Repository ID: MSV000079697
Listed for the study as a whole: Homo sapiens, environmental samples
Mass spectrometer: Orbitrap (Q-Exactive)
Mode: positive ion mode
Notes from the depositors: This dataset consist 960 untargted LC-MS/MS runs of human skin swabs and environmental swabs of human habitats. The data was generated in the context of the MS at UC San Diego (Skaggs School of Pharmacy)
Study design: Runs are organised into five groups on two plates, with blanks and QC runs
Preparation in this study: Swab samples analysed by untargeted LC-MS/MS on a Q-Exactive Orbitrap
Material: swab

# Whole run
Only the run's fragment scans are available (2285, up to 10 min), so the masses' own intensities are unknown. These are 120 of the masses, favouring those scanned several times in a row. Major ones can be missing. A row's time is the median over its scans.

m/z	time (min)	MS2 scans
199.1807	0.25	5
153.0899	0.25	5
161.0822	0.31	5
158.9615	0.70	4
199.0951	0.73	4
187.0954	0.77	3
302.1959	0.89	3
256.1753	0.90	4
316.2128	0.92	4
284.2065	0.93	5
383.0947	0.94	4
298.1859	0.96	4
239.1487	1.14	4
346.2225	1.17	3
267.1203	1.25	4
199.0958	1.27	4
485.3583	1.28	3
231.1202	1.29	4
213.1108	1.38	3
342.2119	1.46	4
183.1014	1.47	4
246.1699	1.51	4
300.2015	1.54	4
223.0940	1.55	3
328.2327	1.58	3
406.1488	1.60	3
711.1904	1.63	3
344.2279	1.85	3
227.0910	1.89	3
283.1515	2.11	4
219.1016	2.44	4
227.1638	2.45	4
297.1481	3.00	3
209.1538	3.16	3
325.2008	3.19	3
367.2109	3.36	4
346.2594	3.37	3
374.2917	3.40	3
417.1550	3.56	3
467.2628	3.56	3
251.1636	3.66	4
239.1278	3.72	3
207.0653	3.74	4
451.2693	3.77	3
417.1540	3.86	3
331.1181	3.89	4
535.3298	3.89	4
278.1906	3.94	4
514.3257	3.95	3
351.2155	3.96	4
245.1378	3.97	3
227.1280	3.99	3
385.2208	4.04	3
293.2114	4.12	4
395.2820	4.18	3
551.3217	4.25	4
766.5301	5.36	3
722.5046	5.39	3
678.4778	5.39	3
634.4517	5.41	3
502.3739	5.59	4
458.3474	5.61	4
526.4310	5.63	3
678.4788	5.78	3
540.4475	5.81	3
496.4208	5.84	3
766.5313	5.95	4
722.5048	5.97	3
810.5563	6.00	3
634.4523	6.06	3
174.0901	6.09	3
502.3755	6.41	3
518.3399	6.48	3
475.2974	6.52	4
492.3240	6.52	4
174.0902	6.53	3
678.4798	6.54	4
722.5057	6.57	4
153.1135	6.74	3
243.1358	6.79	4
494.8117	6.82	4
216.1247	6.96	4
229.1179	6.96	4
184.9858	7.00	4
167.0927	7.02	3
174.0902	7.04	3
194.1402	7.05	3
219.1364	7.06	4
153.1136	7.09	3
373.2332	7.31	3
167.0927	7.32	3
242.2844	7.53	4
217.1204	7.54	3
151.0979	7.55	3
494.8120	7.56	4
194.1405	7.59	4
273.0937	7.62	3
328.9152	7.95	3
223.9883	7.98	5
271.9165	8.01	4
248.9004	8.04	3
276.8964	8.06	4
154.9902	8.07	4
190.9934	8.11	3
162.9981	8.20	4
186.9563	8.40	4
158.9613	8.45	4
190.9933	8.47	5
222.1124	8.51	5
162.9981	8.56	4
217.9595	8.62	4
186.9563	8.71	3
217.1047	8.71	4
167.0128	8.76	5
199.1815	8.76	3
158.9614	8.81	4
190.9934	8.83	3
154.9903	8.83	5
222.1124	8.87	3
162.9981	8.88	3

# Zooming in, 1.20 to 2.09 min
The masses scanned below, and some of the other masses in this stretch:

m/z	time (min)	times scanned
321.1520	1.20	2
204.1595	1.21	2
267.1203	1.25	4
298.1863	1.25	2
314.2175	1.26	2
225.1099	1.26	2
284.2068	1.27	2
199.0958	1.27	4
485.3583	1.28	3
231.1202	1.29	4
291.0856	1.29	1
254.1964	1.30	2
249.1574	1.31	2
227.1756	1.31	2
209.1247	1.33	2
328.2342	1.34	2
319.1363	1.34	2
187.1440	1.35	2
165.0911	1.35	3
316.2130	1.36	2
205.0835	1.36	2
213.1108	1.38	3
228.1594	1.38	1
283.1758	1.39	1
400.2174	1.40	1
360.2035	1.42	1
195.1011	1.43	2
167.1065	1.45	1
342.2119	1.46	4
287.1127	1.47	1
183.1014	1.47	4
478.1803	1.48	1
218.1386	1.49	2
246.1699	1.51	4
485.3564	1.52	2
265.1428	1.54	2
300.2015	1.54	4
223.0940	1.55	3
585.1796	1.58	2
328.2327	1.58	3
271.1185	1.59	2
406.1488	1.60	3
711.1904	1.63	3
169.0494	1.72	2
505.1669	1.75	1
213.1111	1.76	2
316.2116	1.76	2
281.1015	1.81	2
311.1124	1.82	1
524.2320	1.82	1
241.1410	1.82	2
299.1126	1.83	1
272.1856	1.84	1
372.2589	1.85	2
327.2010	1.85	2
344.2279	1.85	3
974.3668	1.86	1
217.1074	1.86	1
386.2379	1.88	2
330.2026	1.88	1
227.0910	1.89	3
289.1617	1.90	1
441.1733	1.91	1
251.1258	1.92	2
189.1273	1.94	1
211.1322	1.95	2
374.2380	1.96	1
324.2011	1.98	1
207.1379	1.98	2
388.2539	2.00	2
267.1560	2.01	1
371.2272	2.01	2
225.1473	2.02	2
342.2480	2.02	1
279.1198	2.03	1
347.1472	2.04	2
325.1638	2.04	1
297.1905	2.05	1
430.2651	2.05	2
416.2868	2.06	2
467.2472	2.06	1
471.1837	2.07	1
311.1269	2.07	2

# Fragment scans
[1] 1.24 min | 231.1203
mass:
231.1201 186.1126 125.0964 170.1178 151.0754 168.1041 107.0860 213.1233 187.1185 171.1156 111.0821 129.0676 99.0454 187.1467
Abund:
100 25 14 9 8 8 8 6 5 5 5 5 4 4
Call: The ion is C9H20NaO5+. Another ion of the same compound would help confirm this.

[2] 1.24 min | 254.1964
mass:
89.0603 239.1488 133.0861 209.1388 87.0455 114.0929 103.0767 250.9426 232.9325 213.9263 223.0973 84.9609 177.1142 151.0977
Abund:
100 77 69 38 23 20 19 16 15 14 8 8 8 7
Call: Best ion formula, uncertain: C11H28NO5+.
Peak formulas, by exact mass:
  209.1388 C9H21O5+ loss of C2H7N
  89.0603 C4H9O2+

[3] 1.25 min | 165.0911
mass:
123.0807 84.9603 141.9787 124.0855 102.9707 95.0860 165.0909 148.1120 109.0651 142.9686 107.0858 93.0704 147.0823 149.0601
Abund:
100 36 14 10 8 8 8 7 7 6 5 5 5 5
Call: Likely formula C10H12O2 ([M+H]+, ion C10H13O2+).
Peak formulas, by exact mass:
  165.0909 C10H13O2+ (precursor)
  149.0601 C9H9O2+ loss of CH4
  109.0651 C7H9O+ loss of C3H4O
  107.0858 C8H11+ loss of C2H2O2
  95.0860 C7H11+ loss of C3H2O2
  93.0704 C7H9+ loss of C3H4O2

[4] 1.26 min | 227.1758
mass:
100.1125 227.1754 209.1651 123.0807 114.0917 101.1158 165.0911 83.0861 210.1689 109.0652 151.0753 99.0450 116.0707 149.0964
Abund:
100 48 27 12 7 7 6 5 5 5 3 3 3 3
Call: Likely formula C12H22N2O2 ([M+H]+, ion C12H23N2O2+).
Structure candidates for C12H22N2O2 [M+H]+, most likely first:
  1,8-diazacyclotetradecane-2,7-dione, O=C1CCCCC(=O)NCCCCCCN1 43%
  none of these 57%
Peak formulas, by exact mass:
  227.1754 C12H23N2O2+ (precursor)
  209.1651 C12H21N2O+ loss of H2O
  114.0917 C6H12NO+
  109.0652 C7H9O+
  100.1125 C6H14N+
  83.0861 C6H11+

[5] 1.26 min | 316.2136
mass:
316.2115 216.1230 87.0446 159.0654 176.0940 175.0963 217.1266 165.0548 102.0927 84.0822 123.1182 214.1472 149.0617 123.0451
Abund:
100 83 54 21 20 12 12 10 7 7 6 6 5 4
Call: By mass alone: 159.0654 C7H11O4+, 87.0446 C4H7O2+. No formula scored well. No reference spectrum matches.

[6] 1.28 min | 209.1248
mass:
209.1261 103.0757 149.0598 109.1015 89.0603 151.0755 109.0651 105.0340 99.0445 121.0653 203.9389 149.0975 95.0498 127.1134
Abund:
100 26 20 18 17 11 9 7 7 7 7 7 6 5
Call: The ion is C9H18N2NaO2+. Another ion of the same compound would help confirm this.

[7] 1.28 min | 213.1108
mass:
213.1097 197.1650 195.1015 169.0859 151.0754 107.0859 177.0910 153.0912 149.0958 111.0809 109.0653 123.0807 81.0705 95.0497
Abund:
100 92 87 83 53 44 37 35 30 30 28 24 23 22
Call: Neutral losses: H2O to 195.1015, 2 H2O to 177.0910, CH2O2 + H2O to 149.0958. By mass alone: 111.0809 C7H11O+, 109.0653 C7H9O+, 107.0859 C8H11+, 95.0497 C6H7O+. No formula scored well. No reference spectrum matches.

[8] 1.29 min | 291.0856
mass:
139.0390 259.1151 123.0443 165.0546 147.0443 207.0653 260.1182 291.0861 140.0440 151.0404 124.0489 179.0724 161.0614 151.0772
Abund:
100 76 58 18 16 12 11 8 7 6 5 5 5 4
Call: Tentatively epicatechin, Oc1cc(O)c2c(c1)OC(c1ccc(O)c(O)c1)C(O)C2 (C15H14O6, [M+H]+). This scan alone may not settle the call.
Structure candidates for C15H14O6 [M+H]+, most likely first:
  epicatechin, Oc1cc(O)c2c(c1)OC(c1ccc(O)c(O)c1)C(O)C2 57%
  Oc1cc(O)c(CC2OC2c2ccc(O)c(O)c2)c(O)c1 3%
  2-(2,3-dihydroxyphenyl)-3,4-dihydro-2H-chromene-3,5,7-triol, Oc1cc(O)c2c(c1)OC(c1cccc(O)c1O)C(O)C2 3%
  none of these 37%
Peak formulas, by exact mass:
  291.0861 C15H15O6+ (precursor)
  207.0653 C11H11O4+ loss of C4H4O2
  165.0546 C9H9O3+
  147.0443 C9H7O2+
  139.0390 C7H7O3+
  123.0443 C7H7O2+

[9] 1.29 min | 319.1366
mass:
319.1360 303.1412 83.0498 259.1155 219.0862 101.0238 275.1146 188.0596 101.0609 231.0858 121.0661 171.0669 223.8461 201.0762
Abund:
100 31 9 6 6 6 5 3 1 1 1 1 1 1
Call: Best ion formula, uncertain: C12H24NaO8+.

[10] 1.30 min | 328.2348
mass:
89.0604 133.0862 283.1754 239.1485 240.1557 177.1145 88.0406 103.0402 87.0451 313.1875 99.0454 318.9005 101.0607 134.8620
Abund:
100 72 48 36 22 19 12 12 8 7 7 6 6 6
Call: Tentatively CCOCCOCCOCCOCCOCCOCCO (C14H30O7, [M+NH4]+). Class: Organooxygen compounds.
Structure candidates for C14H30O7 [M+NH4]+, most likely first:
  CCOCCOCCOCCOCCOCCOCCO 59%
  none of these 41%
Peak formulas, by exact mass:
  283.1754 C12H27O7+ loss of C2H7N
  239.1485 C10H23O6+ loss of C4H11NO
  177.1145 C11H15NO+•
  101.0607 C5H9O2+
  89.0604 C4H9O2+
  87.0451 C4H7O2+

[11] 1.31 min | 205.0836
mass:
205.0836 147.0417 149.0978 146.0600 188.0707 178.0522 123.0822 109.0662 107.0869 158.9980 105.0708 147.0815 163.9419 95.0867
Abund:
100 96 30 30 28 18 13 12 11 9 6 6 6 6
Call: The ion is C10H14NaO3+. This scan alone may not settle the call.

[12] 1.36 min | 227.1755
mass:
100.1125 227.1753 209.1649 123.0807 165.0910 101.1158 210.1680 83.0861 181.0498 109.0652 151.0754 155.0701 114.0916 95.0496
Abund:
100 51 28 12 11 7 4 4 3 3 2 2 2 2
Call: The ion is C12H23N2O2+.
Peak formulas, by exact mass:
  227.1753 C12H23N2O2+ (precursor)
  209.1649 C12H21N2O+ loss of H2O
  100.1125 C6H14N+
  83.0861 C6H11+

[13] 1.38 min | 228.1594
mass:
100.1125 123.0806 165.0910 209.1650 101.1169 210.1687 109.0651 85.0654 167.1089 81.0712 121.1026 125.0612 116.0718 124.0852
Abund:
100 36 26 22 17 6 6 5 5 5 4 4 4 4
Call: The ion is C12H22NO3+.
Peak formulas, by exact mass:
  165.0910 C10H13O2+
  109.0651 C7H9O+
  100.1125 C6H14N+
  85.0654 C5H9O+

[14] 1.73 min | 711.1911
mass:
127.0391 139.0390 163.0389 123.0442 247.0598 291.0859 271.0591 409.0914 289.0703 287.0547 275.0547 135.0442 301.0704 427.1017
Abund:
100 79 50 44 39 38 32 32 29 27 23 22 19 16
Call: Likely formula C35H34O16 ([M+H]+, ion C35H35O16+). Class: Flavonoids.
Structure candidates for C35H34O16 [M+H]+, most likely first:
  Oc1cc(O)c2c(c1)OC(c1ccc(O)c(O)c1)C(OC1OCC(O)C(O)C1O)C2c1c(O)cc(O)c2c1OC(c1ccc(O)c(O)c1)C(O)C2 (in silico) 16%
  Oc1cc(O)c2c(c1)OC(c1ccc(O)c(O)c1)C(O)C2c1c(OC2OCC(O)C(O)C2O)cc(O)c2c1OC(c1ccc(O)c(O)c1)C(O)C2 6%
  none of these 78%
Peak formulas, by exact mass:
  427.1017 C22H19O9+
  409.0914 C22H17O8+
  301.0704 C16H13O6+
  291.0859 C15H15O6+
  289.0703 C15H13O6+
  287.0547 C15H11O6+
  275.0547 C14H11O6+
  271.0591 C15H11O5+
  247.0598 C13H11O5+
  163.0389 C9H7O3+
  139.0390 C7H7O3+
  135.0442 C8H7O2+
  127.0391 C6H7O3+
  123.0442 C7H7O2+

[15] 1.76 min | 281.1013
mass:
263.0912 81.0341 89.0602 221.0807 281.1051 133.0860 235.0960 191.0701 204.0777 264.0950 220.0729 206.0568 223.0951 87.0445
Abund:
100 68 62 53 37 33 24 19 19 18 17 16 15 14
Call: The ion is C14H17O6+.
Peak formulas, by exact mass:
  281.1051 C14H17O6+ (precursor)
  263.0912 C14H15O5+ loss of H2O
  235.0960 C13H15O4+ loss of CH2O2
  221.0807 C12H13O4+ loss of C2H4O2
  220.0729 C12H12O4+•
  206.0568 C11H10O4+•
  204.0777 C12H12O3+•
  191.0701 C11H11O3+ loss of C3H6O3
  89.0602 C4H9O2+
  87.0445 C4H7O2+
  81.0341 C5H5O+

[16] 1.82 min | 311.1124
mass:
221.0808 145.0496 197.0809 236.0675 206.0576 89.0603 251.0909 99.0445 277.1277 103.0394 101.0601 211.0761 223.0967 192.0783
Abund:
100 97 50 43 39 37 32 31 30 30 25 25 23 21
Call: Best ion formula, uncertain: C15H19O7+.
Peak formulas, by exact mass:
  251.0909 C13H15O5+ loss of C2H4O2
  236.0675 C12H12O5+•
  223.0967 C12H15O4+ loss of C3H4O3
  221.0808 C12H13O4+ loss of C3H6O3
  211.0761 C14H11O2+
  206.0576 C11H10O4+•
  197.0809 C10H13O4+
  192.0783 C11H12O3+•
  145.0496 C6H9O4+
  103.0394 C4H7O3+
  101.0601 C5H9O2+
  99.0445 C5H7O2+
  89.0603 C4H9O2+

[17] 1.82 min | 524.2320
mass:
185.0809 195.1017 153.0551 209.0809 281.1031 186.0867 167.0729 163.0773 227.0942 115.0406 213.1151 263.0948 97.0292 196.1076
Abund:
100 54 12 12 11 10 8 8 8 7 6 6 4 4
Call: Likely formula C22H34O13 ([M+NH4]+, ion C22H38NO13+). Class: Organooxygen compounds.
Peak formulas, by exact mass:
  281.1031 C14H17O6+
  209.0809 C11H13O4+
  195.1017 C11H15O3+
  185.0809 C9H13O4+
  153.0551 C8H9O3+
  97.0292 C5H5O2+

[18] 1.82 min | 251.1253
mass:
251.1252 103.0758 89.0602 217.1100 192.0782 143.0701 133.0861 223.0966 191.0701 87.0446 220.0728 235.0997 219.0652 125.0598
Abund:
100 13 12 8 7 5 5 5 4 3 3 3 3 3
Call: Best ion formula, uncertain: C12H20NaO4+.

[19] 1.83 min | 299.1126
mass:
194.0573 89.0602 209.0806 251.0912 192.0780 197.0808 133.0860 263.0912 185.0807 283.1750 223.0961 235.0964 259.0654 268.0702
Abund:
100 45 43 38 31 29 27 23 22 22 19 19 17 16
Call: Likely formula C14H18O7 ([M+H]+, ion C14H19O7+).
Peak formulas, by exact mass:
  263.0912 C14H15O5+ loss of 2 H2O
  251.0912 C13H15O5+ loss of CH4O2
  235.0964 C13H15O4+ loss of CH2O2 + H2O
  223.0961 C12H15O4+ loss of C2H4O3
  209.0806 C11H13O4+ loss of C3H6O3
  197.0808 C10H13O4+
  194.0573 C10H10O4+•
  192.0780 C11H12O3+•
  185.0807 C9H13O4+
  89.0602 C4H9O2+

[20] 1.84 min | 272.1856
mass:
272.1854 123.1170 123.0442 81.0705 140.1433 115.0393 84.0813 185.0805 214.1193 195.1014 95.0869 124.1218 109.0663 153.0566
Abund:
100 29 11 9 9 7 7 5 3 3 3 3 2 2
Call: Likely formula C14H25NO4 ([M+H]+, ion C14H26NO4+).
Structure candidates for C14H25NO4 [M+H]+, most likely first:
  CC1(C)CC(OC(=O)CCCC(=O)O)CC(C)(C)N1 39%
  COC(=O)CCC(=O)OC1CC(C)(C)NC(C)(C)C1 24%
  CC(CC(=O)OC1CC(C)(C)NC(C)(C)C1)C(=O)O 5%
  none of these 32%
Peak formulas, by exact mass:
  272.1854 C14H26NO4+ (precursor)
  195.1014 C11H15O3+
  185.0805 C9H13O4+ loss of C5H13N
  140.1433 C9H18N+
  123.1170 C9H15+
  123.0442 C7H7O2+
  115.0393 C5H7O3+
  84.0813 C5H10N+
  81.0705 C6H9+

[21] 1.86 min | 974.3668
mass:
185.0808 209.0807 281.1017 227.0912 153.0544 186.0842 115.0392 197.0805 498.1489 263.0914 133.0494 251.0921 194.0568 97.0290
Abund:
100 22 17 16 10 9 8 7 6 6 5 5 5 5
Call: Best ion formula, uncertain: C40H64NO26+.
Peak formulas, by exact mass:
  498.1489 C36H20NO2+
  281.1017 C14H17O6+
  263.0914 C14H15O5+
  251.0921 C13H15O5+
  227.0912 C11H15O5+
  209.0807 C11H13O4+
  197.0805 C10H13O4+
  185.0808 C9H13O4+
  153.0544 C8H9O3+
  133.0494 C5H9O4+
  115.0392 C5H7O3+
  97.0290 C5H5O2+

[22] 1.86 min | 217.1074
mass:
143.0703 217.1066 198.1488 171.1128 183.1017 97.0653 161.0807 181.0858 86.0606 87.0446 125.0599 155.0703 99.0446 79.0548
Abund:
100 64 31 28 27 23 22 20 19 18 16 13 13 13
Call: Likely formula C10H16O5 ([M+H]+, ion C10H17O5+).
Peak formulas, by exact mass:
  217.1066 C10H17O5+ (precursor)
  181.0858 C10H13O3+ loss of 2 H2O
  161.0807 C7H13O4+ loss of C3H4O
  155.0703 C8H11O3+ loss of C2H6O2
  143.0703 C7H11O3+ loss of C3H6O2
  125.0599 C7H9O2+ loss of C3H8O3
  99.0446 C5H7O2+
  97.0653 C6H9O+
  87.0446 C4H7O2+
  79.0548 C6H7+

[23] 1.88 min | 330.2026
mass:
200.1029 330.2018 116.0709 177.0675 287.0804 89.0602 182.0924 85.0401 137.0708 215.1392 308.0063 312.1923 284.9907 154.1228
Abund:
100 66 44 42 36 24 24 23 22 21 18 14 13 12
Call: Best ion formula, uncertain: C15H28N3O5+. This scan alone may not settle the call.
Peak formulas, by exact mass:
  330.2018 C15H28N3O5+ (precursor)
  312.1923 C15H26N3O4+ loss of H2O
  215.1392 C10H19N2O3+
  200.1029 C8H14N3O3+
  182.0924 C8H12N3O2+
  154.1228 C9H16NO+
  137.0708 C7H9N2O+
  116.0709 C5H10NO2+
  89.0602 C4H9O2+
  85.0401 C3H5N2O+

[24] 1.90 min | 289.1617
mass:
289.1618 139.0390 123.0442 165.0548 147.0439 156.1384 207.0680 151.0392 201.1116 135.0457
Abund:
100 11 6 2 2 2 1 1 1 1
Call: Best ion formula, uncertain: C12H26NaO6+. Another ion of the same compound would help confirm this.

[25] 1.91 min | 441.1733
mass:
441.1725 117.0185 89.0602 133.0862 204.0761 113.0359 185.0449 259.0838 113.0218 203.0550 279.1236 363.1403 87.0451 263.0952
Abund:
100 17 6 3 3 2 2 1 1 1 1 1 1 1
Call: Best ion formula, uncertain: C19H30NaO10+.
Structure candidates for C19H30O10 [M+Na]+, most likely first:
  COc1cc(CCCO)ccc1OC(CO)COC1OC(CO)C(O)C(O)C1O 7%
  CCC(O)c1ccc(OC(CO)COC2OC(CO)C(O)C(O)C2O)c(OC)c1 4%
  none of these 89%
Peak formulas, by exact mass:
  441.1725 C19H30NaO10+ (precursor)
  363.1403 C17H24NaO7+ loss of C2H6O3
  279.1236 C15H19O5+
  204.0761 C10H13NaO3+•
  203.0550 C8H11O6+
  185.0449 C8H9O5+
  117.0185 C4H5O4+
  113.0218 C3H6NaO3+
  89.0602 C4H9O2+

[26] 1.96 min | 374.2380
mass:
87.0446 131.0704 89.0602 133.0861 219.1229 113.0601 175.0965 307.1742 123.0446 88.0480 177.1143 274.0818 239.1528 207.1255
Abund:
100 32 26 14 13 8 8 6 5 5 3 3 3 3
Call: Best ion formula, uncertain: C15H36NO9+.
Structure candidates for C15H32O9 [M+NH4]+, most likely first:
  COC(O)COCCOCCOCCOCCOCCOCCO 41%
  none of these 59%
Peak formulas, by exact mass:
  307.1742 C14H27O7+
  175.0965 C8H15O4+
  131.0704 C6H11O3+
  123.0446 C7H7O2+
  113.0601 C6H9O2+
  89.0602 C4H9O2+
  87.0446 C4H7O2+

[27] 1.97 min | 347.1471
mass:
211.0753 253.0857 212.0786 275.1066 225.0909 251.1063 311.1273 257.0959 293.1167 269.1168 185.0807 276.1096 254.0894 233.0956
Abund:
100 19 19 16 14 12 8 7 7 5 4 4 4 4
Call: [M+H]+ of C19H22O6; a weak lead is Oc1ccc2cc1-c1cc(ccc1O)CC(O)C(O)CC(O)C(O)C2 or something close to it.
Structure candidates for C19H22O6 [M+H]+, most likely first:
  Oc1ccc2cc1-c1cc(ccc1O)CC(O)C(O)CC(O)C(O)C2 35%
  Oc1ccc2cc1-c1cc(ccc1O)CC(O)C(O)C(O)CC(O)C2 11%
  none of these 54%
Peak formulas, by exact mass:
  311.1273 C19H19O4+ loss of 2 H2O
  293.1167 C19H17O3+ loss of 3 H2O
  275.1066 C19H15O2+
  269.1168 C17H17O3+ loss of C2H6O3
  257.0959 C19H13O+
  253.0857 C16H13O3+
  251.1063 C17H15O2+
  225.0909 C15H13O2+
  211.0753 C14H11O2+
  185.0807 C9H13O4+

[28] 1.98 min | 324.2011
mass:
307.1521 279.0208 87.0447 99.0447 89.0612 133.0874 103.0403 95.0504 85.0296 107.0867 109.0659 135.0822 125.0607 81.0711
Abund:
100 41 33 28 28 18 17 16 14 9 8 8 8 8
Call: By mass alone: 99.0447 C5H7O2+, 87.0447 C4H7O2+. No formula scored well. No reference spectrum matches.

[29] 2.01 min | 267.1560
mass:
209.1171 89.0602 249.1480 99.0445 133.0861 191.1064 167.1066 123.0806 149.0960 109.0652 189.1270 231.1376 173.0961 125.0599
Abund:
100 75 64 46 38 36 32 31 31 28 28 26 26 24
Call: By mass alone: 99.0445 C5H7O2+, 89.0602 C4H9O2+. No formula scored well. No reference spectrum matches.

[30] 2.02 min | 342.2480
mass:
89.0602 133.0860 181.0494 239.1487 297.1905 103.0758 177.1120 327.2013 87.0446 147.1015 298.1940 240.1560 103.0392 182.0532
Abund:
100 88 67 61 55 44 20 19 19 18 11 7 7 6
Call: Likely formula C15H32O7 ([M+NH4]+, ion C15H36NO7+).
Peak formulas, by exact mass:
  297.1905 C13H29O7+ loss of C2H7N
  239.1487 C10H23O6+
  177.1120 C8H17O4+
  147.1015 C7H15O3+
  103.0758 C5H11O2+
  103.0392 C4H7O3+
  89.0602 C4H9O2+
  87.0446 C4H7O2+

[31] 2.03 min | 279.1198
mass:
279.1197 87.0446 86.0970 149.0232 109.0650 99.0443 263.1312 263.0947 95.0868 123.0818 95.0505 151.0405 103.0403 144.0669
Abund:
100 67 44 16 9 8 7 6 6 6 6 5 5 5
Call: By mass alone: 109.0650 C7H9O+, 99.0443 C5H7O2+, 87.0446 C4H7O2+, 86.0970 C5H12N+. No formula scored well. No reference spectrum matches.

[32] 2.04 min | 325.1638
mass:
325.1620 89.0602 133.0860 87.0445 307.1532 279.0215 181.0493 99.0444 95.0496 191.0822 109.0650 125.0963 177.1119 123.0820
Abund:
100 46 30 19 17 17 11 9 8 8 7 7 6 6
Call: Best ion formula, uncertain: C15H26NaO6+. This scan alone may not settle the call.
Peak formulas, by exact mass:
  325.1620 C15H26NaO6+ (precursor)
  307.1532 C15H24NaO5+ loss of H2O
  177.1119 C8H17O4+
  109.0650 C7H9O+
  99.0444 C5H7O2+
  95.0496 C6H7O+
  89.0602 C4H9O2+
  87.0445 C4H7O2+

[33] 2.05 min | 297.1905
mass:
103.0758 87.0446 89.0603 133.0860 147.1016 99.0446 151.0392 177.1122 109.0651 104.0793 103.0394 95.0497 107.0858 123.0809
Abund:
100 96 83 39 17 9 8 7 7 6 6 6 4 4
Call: Tentatively hexaethylene glycol monomethyl ether, COCCOCCOCCOCCOCCOCCO (C13H28O7, [M+H]+).
Structure candidates for C13H28O7 [M+H]+, most likely first:
  hexaethylene glycol monomethyl ether, COCCOCCOCCOCCOCCOCCO 60%
  none of these 40%
Peak formulas, by exact mass:
  177.1122 C8H17O4+
  147.1016 C7H15O3+
  109.0651 C7H9O+
  107.0858 C8H11+
  103.0758 C5H11O2+
  103.0394 C4H7O3+
  99.0446 C5H7O2+
  95.0497 C6H7O+
  89.0603 C4H9O2+
  87.0446 C4H7O2+

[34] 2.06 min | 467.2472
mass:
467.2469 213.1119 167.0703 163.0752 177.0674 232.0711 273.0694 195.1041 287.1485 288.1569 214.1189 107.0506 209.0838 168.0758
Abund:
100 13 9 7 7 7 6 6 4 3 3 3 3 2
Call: Likely formula C19H40O11 ([M+Na]+, ion C19H40NaO11+). Another ion of the same compound would help confirm this.
Peak formulas, by exact mass:
  467.2469 C19H40NaO11+ (precursor)
  213.1119 C11H17O4+
  167.0703 C9H11O3+
  163.0752 C10H11O2+

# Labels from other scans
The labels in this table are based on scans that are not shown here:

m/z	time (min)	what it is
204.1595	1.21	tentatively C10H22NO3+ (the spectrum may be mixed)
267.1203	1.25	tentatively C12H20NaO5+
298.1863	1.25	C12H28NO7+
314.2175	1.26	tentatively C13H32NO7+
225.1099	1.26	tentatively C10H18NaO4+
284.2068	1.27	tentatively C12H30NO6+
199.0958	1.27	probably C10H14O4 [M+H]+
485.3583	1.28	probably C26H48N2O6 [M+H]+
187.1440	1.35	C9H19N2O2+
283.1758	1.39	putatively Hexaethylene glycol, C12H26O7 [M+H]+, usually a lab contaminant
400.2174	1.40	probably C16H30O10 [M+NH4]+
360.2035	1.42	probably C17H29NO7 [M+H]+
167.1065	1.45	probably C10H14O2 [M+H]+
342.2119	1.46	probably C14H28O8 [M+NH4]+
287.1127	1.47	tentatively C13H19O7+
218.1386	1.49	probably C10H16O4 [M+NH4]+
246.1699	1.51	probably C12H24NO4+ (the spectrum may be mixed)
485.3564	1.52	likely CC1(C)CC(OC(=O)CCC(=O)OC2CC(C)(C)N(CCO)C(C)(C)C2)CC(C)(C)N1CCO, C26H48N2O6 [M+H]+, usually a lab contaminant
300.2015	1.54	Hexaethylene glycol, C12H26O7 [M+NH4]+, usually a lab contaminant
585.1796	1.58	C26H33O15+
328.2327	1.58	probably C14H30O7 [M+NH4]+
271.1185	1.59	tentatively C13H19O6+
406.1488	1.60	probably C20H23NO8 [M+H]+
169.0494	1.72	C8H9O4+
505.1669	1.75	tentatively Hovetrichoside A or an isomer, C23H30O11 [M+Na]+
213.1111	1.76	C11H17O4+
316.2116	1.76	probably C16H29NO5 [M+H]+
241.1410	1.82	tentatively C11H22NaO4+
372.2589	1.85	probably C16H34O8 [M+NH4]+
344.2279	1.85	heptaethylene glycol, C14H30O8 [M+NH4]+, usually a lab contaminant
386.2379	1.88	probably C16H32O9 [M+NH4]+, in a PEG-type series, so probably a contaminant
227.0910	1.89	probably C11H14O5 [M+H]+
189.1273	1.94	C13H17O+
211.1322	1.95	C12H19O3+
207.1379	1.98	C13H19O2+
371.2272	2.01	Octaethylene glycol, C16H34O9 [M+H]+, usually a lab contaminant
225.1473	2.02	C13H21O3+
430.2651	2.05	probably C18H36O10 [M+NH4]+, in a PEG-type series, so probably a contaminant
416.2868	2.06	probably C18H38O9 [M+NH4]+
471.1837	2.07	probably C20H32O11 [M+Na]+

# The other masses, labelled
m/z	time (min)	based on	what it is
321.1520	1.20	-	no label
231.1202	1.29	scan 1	probably C9H20NaO5+
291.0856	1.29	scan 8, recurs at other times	tentatively epicatechin, C15H14O6 [M+H]+ (perhaps background, or a peak's tail)
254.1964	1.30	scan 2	tentatively C11H28NO5+
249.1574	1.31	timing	probably [M+Na]+ of the molecule that gives 227.1756 (C12H22N2O2)
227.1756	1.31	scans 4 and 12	probably C12H22N2O2 [M+H]+
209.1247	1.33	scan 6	probably C9H18N2NaO2+
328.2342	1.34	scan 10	tentatively CCOCCOCCOCCOCCOCCOCCO, C14H30O7 [M+NH4]+, usually a lab contaminant
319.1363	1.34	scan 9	tentatively C12H24NaO8+
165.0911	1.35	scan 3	probably C10H12O2 [M+H]+
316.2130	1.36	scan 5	no label
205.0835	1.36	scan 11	probably C10H14NaO3+
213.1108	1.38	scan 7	no label
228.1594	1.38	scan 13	C12H22NO3+
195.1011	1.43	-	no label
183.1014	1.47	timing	probably [M+H-H2O]+ of the molecule that gives 218.1386 (C10H16O4)
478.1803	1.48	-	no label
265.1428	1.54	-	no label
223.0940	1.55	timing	probably [M+Na]+ of the molecule that gives 218.1386 (C10H16O4)
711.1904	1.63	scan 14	probably C35H34O16 [M+H]+
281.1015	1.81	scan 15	C14H17O6+
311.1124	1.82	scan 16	tentatively C15H19O7+
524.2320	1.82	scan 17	probably C22H34O13 [M+NH4]+
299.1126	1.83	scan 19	probably C14H18O7 [M+H]+
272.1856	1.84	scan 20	probably C14H25NO4 [M+H]+
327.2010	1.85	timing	probably [M+H]+ of the molecule that gives 344.2279 (heptaethylene glycol), usually a lab contaminant
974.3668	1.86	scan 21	tentatively C40H64NO26+
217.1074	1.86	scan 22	probably C10H16O5 [M+H]+
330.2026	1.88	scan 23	tentatively C15H28N3O5+
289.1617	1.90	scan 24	tentatively C12H26NaO6+
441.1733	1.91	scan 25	tentatively C19H30NaO10+
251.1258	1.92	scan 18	tentatively C12H20NaO4+
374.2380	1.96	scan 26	tentatively C15H36NO9+
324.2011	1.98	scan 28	no label
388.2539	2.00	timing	probably [M+NH4]+ of the molecule that gives 371.2272 (Octaethylene glycol), usually a lab contaminant
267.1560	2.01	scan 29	no label
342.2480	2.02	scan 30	probably C15H32O7 [M+NH4]+
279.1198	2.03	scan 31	no label
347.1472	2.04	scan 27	tentatively Oc1ccc2cc1-c1cc(ccc1O)CC(O)C(O)CC(O)C(O)C2 or an isomer, C19H22O6 [M+H]+
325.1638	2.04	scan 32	tentatively C15H26NaO6+
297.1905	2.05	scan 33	tentatively hexaethylene glycol monomethyl ether, C13H28O7 [M+H]+, usually a lab contaminant
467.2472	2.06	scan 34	probably C19H40O11 [M+Na]+
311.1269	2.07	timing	probably [M+H-2H2O]+ of the molecule that gives 347.1472 (tentatively Oc1ccc2cc1-c1cc(ccc1O)CC(O)C(O)CC(O)C(O)C2 or an isomer)

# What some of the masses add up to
- At 1.31 min, 2 masses probably come from one molecule, C12H22N2O2: 227.1756 [M+H]+ and 249.1574 [M+Na]+.
- At 1.49 min, 3 masses probably come from one molecule, C10H16O4: 218.1386 [M+NH4]+, 223.0940 [M+Na]+ and 183.1014 [M+H-H2O]+.
- At 1.85 min, 2 masses probably come from one molecule, heptaethylene glycol (C14H30O8), usually a lab contaminant: 344.2279 [M+NH4]+ and 327.2010 [M+H]+.
- At 2.01 min, 2 masses probably come from one molecule, Octaethylene glycol (C16H34O9), usually a lab contaminant: 371.2272 [M+H]+ and 388.2539 [M+NH4]+.
- At 2.04 min, 2 masses probably come from one molecule, tentatively Oc1ccc2cc1-c1cc(ccc1O)CC(O)C(O)CC(O)C(O)C2 or an isomer (C19H22O6): 347.1472 [M+H]+ and 311.1269 [M+H-2H2O]+.